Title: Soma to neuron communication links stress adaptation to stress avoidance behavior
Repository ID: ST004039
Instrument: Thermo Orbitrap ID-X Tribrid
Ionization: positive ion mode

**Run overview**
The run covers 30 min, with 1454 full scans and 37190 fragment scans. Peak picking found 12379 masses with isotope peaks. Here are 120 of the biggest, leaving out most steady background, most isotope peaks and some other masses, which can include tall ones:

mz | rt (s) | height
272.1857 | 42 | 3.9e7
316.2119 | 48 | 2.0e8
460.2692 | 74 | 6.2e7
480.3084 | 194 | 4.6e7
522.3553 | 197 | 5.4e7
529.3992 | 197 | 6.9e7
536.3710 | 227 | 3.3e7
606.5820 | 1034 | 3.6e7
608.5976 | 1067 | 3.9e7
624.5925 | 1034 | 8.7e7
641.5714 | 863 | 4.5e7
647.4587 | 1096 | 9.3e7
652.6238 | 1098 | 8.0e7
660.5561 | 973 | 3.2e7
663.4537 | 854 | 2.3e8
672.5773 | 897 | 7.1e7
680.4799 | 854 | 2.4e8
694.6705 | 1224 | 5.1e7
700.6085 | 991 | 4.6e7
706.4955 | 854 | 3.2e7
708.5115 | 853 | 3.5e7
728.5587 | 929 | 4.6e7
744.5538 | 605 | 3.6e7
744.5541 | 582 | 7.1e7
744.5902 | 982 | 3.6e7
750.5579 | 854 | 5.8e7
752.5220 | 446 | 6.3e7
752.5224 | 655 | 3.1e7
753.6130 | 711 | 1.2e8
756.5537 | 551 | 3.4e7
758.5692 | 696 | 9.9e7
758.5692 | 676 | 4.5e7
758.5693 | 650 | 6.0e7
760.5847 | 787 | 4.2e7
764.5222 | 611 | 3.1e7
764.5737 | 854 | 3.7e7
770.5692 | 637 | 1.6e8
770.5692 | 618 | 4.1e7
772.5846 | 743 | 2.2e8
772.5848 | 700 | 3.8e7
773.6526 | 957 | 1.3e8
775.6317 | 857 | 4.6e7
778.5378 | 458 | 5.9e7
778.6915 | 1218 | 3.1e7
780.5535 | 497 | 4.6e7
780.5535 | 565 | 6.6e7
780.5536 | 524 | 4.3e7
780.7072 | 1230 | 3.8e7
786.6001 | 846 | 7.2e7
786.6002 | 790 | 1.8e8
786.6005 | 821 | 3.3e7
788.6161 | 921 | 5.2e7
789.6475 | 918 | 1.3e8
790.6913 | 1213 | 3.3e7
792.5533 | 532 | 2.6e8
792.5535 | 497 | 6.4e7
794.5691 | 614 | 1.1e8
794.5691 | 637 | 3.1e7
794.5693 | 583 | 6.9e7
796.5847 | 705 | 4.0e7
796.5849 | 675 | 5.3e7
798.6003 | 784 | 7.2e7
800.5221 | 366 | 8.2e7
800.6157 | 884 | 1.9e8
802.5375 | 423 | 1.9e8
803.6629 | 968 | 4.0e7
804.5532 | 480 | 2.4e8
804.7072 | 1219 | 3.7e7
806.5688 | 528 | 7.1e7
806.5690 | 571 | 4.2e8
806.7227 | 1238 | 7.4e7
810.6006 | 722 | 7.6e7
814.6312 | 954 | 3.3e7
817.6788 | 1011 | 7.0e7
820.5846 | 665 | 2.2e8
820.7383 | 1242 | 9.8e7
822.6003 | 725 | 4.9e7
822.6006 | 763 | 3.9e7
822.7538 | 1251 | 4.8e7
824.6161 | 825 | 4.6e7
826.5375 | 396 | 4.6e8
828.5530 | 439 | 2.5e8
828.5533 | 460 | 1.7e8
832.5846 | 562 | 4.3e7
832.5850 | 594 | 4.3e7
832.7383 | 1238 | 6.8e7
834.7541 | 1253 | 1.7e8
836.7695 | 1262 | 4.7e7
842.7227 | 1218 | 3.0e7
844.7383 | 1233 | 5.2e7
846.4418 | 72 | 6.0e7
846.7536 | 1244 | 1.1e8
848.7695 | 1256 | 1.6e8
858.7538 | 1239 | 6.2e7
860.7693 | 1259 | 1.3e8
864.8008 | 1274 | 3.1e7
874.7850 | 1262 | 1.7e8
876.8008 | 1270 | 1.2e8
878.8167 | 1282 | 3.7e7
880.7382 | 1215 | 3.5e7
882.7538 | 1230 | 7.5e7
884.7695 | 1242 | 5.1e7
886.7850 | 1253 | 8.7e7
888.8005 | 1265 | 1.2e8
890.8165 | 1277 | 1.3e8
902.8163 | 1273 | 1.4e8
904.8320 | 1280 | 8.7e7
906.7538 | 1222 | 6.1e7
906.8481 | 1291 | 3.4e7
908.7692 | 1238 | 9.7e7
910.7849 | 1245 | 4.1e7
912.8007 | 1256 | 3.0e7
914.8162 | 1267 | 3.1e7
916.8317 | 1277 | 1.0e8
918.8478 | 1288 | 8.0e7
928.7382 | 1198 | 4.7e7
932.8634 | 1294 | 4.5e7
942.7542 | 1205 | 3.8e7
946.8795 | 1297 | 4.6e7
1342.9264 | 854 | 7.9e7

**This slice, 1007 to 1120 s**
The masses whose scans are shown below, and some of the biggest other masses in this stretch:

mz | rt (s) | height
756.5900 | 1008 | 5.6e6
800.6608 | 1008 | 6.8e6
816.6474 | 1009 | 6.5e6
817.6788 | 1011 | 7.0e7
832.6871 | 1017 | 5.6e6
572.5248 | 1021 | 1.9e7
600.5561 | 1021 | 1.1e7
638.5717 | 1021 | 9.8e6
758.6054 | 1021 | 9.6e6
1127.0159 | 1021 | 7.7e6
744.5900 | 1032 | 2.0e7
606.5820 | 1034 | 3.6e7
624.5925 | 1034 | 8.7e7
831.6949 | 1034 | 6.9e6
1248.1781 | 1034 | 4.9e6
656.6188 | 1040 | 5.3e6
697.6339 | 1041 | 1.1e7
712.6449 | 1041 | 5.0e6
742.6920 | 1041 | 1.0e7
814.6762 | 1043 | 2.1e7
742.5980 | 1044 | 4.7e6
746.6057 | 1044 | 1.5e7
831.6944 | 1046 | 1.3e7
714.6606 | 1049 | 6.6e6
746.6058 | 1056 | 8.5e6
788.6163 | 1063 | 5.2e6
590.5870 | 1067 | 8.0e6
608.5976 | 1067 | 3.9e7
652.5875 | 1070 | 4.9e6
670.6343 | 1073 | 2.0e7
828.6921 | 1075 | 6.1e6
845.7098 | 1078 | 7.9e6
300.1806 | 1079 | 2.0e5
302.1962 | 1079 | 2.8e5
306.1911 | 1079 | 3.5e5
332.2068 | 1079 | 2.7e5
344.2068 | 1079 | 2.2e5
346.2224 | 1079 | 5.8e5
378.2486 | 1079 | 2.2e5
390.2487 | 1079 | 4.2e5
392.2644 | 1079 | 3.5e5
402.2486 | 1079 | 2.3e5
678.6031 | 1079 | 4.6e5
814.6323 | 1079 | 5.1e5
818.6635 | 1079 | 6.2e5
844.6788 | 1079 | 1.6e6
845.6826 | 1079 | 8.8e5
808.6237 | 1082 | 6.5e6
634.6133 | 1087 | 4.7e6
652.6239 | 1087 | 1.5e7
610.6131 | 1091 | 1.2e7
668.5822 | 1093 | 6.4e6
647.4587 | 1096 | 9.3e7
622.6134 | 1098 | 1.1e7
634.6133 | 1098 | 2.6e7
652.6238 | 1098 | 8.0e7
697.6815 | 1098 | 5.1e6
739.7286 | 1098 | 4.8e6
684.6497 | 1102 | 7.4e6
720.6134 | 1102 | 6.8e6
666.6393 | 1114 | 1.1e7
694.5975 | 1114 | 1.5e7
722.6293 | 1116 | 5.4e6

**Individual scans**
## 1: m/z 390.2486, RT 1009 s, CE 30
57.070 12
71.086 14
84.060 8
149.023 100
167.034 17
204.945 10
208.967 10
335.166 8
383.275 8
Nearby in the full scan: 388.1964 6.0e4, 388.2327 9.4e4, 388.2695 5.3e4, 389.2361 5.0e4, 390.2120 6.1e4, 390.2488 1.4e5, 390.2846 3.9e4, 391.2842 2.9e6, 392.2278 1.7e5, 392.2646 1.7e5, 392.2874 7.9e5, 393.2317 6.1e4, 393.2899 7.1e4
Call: By mass alone: 71.086 C5H11+, 57.070 C4H9+. No confident formula. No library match.

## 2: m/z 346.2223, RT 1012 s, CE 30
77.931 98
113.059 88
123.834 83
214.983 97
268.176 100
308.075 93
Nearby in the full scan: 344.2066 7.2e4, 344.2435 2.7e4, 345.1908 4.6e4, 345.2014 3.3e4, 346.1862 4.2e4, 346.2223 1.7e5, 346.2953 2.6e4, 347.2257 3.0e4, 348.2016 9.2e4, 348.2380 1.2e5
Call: Ion formula probably C17H32NO6+. This scan alone may not settle the call. Much of the strong signal is not assigned to this ion.

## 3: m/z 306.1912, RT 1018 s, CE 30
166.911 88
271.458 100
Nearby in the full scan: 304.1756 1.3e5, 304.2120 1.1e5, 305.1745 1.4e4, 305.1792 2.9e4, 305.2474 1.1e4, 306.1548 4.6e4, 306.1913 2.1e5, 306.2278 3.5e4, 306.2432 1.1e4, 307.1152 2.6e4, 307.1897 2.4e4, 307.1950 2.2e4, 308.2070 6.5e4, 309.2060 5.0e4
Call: Ion formula probably C14H28NO6+. Another ion of the same compound would help confirm this. Much of the strong signal is not assigned to this ion.

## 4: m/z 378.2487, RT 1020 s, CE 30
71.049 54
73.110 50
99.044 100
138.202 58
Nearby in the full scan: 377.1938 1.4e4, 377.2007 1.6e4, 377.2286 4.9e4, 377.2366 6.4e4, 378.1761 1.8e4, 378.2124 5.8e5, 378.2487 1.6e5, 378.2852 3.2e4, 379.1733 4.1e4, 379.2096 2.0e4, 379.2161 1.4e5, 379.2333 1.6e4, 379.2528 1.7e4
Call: Ion formula probably C18H36NO7+. This scan alone may not settle the call. The spectrum may be mixed.
Peak formulas, by exact mass:
  71.049: C4H7O+
  99.044: C5H7O2+

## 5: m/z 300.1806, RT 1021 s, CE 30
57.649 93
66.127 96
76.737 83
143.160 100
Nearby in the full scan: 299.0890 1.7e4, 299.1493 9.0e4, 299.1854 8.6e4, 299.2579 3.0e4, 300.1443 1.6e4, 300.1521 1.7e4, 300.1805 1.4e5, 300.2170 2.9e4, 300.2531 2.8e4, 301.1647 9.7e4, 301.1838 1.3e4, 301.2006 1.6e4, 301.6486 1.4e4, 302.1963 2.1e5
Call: Ion formula probably C15H26NO5+. Another ion of the same compound would help confirm this. Much of the strong signal is not assigned to this ion.

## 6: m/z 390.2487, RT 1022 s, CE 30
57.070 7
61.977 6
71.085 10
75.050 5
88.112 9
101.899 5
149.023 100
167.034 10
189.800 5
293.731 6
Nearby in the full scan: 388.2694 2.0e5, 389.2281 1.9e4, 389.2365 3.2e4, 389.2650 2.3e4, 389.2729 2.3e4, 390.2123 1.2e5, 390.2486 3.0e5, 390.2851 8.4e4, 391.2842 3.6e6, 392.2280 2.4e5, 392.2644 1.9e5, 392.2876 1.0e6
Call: By mass alone: 88.112 C5H14N+, 71.085 C5H11+, 57.070 C4H9+. No confident formula. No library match.

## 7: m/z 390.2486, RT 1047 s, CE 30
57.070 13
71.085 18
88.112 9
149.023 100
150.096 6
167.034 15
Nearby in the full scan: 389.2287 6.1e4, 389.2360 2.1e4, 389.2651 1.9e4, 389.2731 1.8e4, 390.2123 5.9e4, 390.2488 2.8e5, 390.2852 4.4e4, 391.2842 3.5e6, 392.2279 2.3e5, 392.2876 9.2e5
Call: By mass alone: 88.112 C5H14N+, 71.085 C5H11+, 57.070 C4H9+. No confident formula. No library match.

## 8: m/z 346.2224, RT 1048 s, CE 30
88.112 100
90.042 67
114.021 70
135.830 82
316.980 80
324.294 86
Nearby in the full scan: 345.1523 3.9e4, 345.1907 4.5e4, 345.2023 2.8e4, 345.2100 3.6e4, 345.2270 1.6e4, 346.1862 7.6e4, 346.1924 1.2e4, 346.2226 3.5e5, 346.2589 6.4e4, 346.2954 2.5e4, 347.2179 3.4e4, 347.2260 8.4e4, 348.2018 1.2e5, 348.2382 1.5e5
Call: Ion formula probably C17H32NO6+. This scan alone may not settle the call. Much of the strong signal is not assigned to this ion.

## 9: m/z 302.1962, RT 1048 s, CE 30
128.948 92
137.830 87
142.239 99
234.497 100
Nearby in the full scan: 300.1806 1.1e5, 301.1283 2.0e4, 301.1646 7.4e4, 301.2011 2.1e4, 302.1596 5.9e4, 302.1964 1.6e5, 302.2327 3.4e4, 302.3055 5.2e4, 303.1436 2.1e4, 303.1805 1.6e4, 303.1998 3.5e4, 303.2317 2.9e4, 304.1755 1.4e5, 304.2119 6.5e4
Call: Ion formula probably C15H28NO5+. This scan alone may not settle the call. Much of the strong signal is not assigned to this ion.

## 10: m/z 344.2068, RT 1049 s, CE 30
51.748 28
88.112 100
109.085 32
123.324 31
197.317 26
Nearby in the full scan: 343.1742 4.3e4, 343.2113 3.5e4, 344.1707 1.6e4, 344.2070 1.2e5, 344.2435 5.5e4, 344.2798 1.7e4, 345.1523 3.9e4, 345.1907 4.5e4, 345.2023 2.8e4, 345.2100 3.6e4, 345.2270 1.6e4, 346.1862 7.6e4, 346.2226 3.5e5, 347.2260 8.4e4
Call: Ion formula probably C17H30NO6+. Another ion of the same compound would help confirm this. Much of the strong signal is not assigned to this ion.

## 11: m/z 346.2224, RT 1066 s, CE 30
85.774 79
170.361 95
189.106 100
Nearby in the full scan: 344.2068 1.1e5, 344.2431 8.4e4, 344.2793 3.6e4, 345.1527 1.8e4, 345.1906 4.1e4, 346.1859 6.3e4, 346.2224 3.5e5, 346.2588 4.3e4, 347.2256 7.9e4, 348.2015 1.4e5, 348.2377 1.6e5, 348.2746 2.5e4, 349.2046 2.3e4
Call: Ion formula probably C17H32NO6+. This scan alone may not settle the call. Much of the strong signal is not assigned to this ion.

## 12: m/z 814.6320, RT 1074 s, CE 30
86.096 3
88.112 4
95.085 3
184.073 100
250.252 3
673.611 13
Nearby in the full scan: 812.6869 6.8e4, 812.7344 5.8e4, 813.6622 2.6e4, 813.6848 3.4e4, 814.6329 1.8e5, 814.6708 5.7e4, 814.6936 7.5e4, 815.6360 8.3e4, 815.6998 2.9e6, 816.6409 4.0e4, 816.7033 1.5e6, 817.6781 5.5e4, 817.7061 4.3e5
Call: Composition C46H89NO8P+; not identified further. Class: Glycerophospholipids.
Peak formulas, by exact mass:
  184.073: C5H15NO4P+
  673.611: C44H81O4+ (C2H8NO4P lost)

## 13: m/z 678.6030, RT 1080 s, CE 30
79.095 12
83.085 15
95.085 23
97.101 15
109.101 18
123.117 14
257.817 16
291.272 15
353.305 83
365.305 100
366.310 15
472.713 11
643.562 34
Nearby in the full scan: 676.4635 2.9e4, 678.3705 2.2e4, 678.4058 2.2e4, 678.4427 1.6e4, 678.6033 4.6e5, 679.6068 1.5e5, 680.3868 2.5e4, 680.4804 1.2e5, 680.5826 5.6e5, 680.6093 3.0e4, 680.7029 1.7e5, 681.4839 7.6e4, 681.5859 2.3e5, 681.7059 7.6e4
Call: DG 19:1_20:2, C42H76O5, [M+NH4]+; diacylglycerol by its class-specific fragments.
Peak formulas, by exact mass:
  83.085: C6H11+
  95.085: C7H11+
  97.101: C7H13+
  109.101: C8H13+
  123.117: C9H15+
  353.305: C22H41O3+
  365.305: C23H41O3+

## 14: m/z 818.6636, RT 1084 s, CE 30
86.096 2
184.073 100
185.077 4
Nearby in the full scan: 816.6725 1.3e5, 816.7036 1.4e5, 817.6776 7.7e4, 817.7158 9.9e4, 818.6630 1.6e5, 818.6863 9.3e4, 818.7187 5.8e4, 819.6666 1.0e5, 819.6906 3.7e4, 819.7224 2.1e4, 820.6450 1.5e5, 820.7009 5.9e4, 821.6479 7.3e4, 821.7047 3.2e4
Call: Fragments are those of a phosphatidylcholine. Mass fits PC 38:0, C46H92NO8P, as [M+H]+. Sum composition; the individual chains are not resolved.
Peak formulas, by exact mass:
  184.073: C5H15NO4P+

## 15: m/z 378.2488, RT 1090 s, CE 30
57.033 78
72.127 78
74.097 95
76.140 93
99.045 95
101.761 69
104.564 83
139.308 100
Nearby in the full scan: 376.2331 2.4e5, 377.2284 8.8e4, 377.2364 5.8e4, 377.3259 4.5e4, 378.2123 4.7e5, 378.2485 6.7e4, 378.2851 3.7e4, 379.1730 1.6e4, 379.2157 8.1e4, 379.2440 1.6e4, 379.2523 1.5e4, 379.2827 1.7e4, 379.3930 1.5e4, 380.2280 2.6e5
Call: Ion formula probably C18H36NO7+. This scan alone may not settle the call. Much of the strong signal is not assigned to this ion. The spectrum may be mixed.

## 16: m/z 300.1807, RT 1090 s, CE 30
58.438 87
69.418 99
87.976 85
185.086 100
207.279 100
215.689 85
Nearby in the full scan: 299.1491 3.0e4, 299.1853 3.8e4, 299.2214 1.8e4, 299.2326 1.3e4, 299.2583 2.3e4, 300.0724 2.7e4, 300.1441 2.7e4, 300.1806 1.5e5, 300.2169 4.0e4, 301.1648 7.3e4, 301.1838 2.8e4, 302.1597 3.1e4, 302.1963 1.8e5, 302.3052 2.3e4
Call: Composition C15H26NO5+; not identified further. This scan alone may not settle the call. Much of the strong signal is not assigned to this ion.

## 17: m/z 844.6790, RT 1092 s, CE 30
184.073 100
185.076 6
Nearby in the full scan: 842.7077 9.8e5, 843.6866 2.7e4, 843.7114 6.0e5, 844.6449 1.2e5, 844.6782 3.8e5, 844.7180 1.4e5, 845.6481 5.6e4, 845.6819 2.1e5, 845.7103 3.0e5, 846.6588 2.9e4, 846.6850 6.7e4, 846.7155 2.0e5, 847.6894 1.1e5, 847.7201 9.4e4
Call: PC 40:1, C48H94NO8P, [M+H]+; phosphatidylcholine by its class-specific fragments. Sum composition; the individual chains are not resolved.
Peak formulas, by exact mass:
  184.073: C5H15NO4P+

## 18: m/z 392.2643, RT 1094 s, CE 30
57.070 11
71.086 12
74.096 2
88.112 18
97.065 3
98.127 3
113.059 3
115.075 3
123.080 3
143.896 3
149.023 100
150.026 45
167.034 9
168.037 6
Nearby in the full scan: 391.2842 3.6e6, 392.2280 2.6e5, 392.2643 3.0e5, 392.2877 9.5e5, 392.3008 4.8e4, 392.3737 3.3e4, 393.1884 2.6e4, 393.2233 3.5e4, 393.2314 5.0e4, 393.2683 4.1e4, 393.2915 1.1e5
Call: Ion formula probably C19H38NO7+. Another ion of the same compound would help confirm this. The spectrum may be mixed.
Peak formulas, by exact mass:
  57.070: C4H9+
  71.086: C5H11+
  88.112: C5H14N+
  149.023: C8H5O3+
  167.034: C8H7O4+

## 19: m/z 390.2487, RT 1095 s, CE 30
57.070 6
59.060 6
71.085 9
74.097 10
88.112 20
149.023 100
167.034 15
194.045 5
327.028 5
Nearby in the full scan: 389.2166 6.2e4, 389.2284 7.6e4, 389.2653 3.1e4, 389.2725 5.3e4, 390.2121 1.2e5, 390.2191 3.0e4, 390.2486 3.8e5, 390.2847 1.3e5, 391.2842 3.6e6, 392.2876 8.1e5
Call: By mass alone: 88.112 C5H14N+, 74.097 C4H12N+, 71.085 C5H11+, 59.060 C2H7N2+, 57.070 C4H9+. No confident formula. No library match.

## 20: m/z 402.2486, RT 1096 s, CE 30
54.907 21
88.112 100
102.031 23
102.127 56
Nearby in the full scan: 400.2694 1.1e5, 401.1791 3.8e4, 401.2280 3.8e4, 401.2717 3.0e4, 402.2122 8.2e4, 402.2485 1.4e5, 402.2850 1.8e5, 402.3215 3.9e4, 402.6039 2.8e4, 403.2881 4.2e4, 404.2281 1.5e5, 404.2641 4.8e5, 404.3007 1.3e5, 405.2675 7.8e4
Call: Ion formula probably C20H36NO7+. Another ion of the same compound would help confirm this. The spectrum may be mixed.
Peak formulas, by exact mass:
  88.112: C5H14N+
  102.127: C6H16N+

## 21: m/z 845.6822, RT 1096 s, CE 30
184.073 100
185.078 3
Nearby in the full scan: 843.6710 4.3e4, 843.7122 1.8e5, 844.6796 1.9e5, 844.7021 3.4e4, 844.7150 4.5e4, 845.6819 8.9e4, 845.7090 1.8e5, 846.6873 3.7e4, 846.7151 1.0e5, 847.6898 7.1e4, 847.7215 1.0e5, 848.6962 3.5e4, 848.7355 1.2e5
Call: Likely the lipid PC 40:1 (C48H94NO8P, [M+H]+). The selected precursor is its M+1 isotope peak. The spectrum may be mixed.

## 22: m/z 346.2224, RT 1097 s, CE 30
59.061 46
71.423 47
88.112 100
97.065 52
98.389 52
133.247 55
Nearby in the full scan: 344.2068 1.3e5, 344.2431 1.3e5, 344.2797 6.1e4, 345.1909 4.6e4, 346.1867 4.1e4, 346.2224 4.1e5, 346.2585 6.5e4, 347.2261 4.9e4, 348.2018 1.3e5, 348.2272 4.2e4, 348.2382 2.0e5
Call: Ion formula probably C17H32NO6+. This scan alone may not settle the call. Much of the strong signal is not assigned to this ion.

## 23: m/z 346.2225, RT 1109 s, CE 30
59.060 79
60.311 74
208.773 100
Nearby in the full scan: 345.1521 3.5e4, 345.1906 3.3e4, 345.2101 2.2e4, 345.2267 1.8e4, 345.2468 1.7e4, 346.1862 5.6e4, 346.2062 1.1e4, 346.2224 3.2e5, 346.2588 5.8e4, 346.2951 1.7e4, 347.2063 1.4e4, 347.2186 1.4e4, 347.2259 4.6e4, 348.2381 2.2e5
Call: Ion formula probably C17H32NO6+. This scan alone may not settle the call. Much of the strong signal is not assigned to this ion.

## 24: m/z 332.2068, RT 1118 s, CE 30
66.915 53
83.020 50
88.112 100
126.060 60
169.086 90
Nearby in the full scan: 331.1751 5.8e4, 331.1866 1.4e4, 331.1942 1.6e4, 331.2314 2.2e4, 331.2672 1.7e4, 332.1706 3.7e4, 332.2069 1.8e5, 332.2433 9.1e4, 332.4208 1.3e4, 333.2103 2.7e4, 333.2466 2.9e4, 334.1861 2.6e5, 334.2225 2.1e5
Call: Composition C16H30NO6+; not identified further. Another ion of the same compound would help confirm this.
Peak formulas, by exact mass:
  88.112: C5H14N+
  169.086: C9H13O3+ (C7H17NO3 lost)

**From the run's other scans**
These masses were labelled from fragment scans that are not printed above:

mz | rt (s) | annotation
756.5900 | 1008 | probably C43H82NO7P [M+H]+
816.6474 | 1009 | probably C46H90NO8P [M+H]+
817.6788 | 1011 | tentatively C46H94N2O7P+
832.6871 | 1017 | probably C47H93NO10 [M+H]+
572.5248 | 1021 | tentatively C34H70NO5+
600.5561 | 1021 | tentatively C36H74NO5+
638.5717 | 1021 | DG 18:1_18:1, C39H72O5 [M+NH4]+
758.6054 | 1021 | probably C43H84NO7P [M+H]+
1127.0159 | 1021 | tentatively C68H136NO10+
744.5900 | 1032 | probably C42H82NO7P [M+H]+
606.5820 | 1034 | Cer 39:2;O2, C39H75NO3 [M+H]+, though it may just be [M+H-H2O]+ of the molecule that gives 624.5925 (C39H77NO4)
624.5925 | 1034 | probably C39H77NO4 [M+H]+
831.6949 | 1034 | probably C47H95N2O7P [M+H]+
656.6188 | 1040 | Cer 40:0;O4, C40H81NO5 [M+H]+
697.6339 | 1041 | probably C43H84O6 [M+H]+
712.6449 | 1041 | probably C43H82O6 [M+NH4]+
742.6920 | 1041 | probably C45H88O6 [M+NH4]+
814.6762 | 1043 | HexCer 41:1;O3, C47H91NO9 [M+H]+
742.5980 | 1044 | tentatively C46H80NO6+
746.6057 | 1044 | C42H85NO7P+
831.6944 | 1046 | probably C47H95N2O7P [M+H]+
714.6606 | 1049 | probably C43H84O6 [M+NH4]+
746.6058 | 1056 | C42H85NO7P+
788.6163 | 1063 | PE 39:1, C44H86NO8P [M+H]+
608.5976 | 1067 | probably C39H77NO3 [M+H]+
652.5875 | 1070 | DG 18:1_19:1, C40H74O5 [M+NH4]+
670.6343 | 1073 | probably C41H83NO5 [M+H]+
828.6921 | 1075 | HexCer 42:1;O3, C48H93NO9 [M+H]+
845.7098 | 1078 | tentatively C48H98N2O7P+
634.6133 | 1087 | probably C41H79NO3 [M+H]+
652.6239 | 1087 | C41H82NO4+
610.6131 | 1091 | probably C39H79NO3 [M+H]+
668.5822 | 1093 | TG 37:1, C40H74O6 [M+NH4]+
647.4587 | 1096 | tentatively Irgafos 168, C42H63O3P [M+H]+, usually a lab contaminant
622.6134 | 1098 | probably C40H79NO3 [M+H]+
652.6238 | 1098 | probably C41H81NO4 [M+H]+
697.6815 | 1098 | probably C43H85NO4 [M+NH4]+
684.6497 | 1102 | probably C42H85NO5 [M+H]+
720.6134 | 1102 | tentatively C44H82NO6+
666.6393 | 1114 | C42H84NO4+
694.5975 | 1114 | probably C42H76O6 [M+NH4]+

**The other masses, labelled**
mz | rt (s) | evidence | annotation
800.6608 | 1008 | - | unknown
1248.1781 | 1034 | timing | probably [2M+H]+ of the molecule that gives 624.5925 (C39H77NO4)
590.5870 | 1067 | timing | probably [M+H-H2O]+ of the molecule that gives 608.5976 (C39H77NO3)
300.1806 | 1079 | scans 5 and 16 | tentatively C15H26NO5+ (the spectrum may be mixed)
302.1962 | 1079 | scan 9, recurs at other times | tentatively C15H28NO5+ (the spectrum may be mixed) (perhaps background, or a peak's tail)
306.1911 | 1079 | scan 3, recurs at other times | tentatively C14H28NO6+ (the spectrum may be mixed) (perhaps background, or a peak's tail)
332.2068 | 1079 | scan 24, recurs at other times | probably C16H30NO6+ (perhaps background, or a peak's tail)
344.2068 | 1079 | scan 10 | tentatively C17H30NO6+ (the spectrum may be mixed)
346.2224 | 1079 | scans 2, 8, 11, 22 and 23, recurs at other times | tentatively C17H32NO6+ (the spectrum may be mixed) (perhaps background, or a peak's tail)
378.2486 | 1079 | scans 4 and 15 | tentatively C18H36NO7+ (the spectrum may be mixed)
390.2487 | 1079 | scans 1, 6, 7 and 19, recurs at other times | unknown (perhaps background, or a peak's tail)
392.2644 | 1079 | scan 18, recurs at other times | tentatively C19H38NO7+ (the spectrum may be mixed) (perhaps background, or a peak's tail)
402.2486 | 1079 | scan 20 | tentatively C20H36NO7+ (the spectrum may be mixed)
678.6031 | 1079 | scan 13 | DG 19:1_20:2, C42H76O5 [M+NH4]+
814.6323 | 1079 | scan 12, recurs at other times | C46H89NO8P+ (perhaps background, or a peak's tail)
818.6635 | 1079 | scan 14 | PC 38:0, C46H92NO8P [M+H]+
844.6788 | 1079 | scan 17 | PC 40:1, C48H94NO8P [M+H]+
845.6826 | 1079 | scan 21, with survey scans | probably an isotope peak of 844.6788
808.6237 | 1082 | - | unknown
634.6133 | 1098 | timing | probably [M+H-H2O]+ of the molecule that gives 652.6238 (C41H81NO4)
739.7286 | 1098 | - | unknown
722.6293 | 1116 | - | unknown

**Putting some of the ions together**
- At 1034 s, 2 masses probably come from one molecule, C39H77NO4: 624.5925 [M+H]+ and 1248.1781 [2M+H]+.
- At 1067 s, 2 masses probably come from one molecule, C39H77NO3: 608.5976 [M+H]+ and 590.5870 [M+H-H2O]+.
- At 1098 s, 2 masses probably come from one molecule, C41H81NO4: 652.6238 [M+H]+ and 634.6133 [M+H-H2O]+.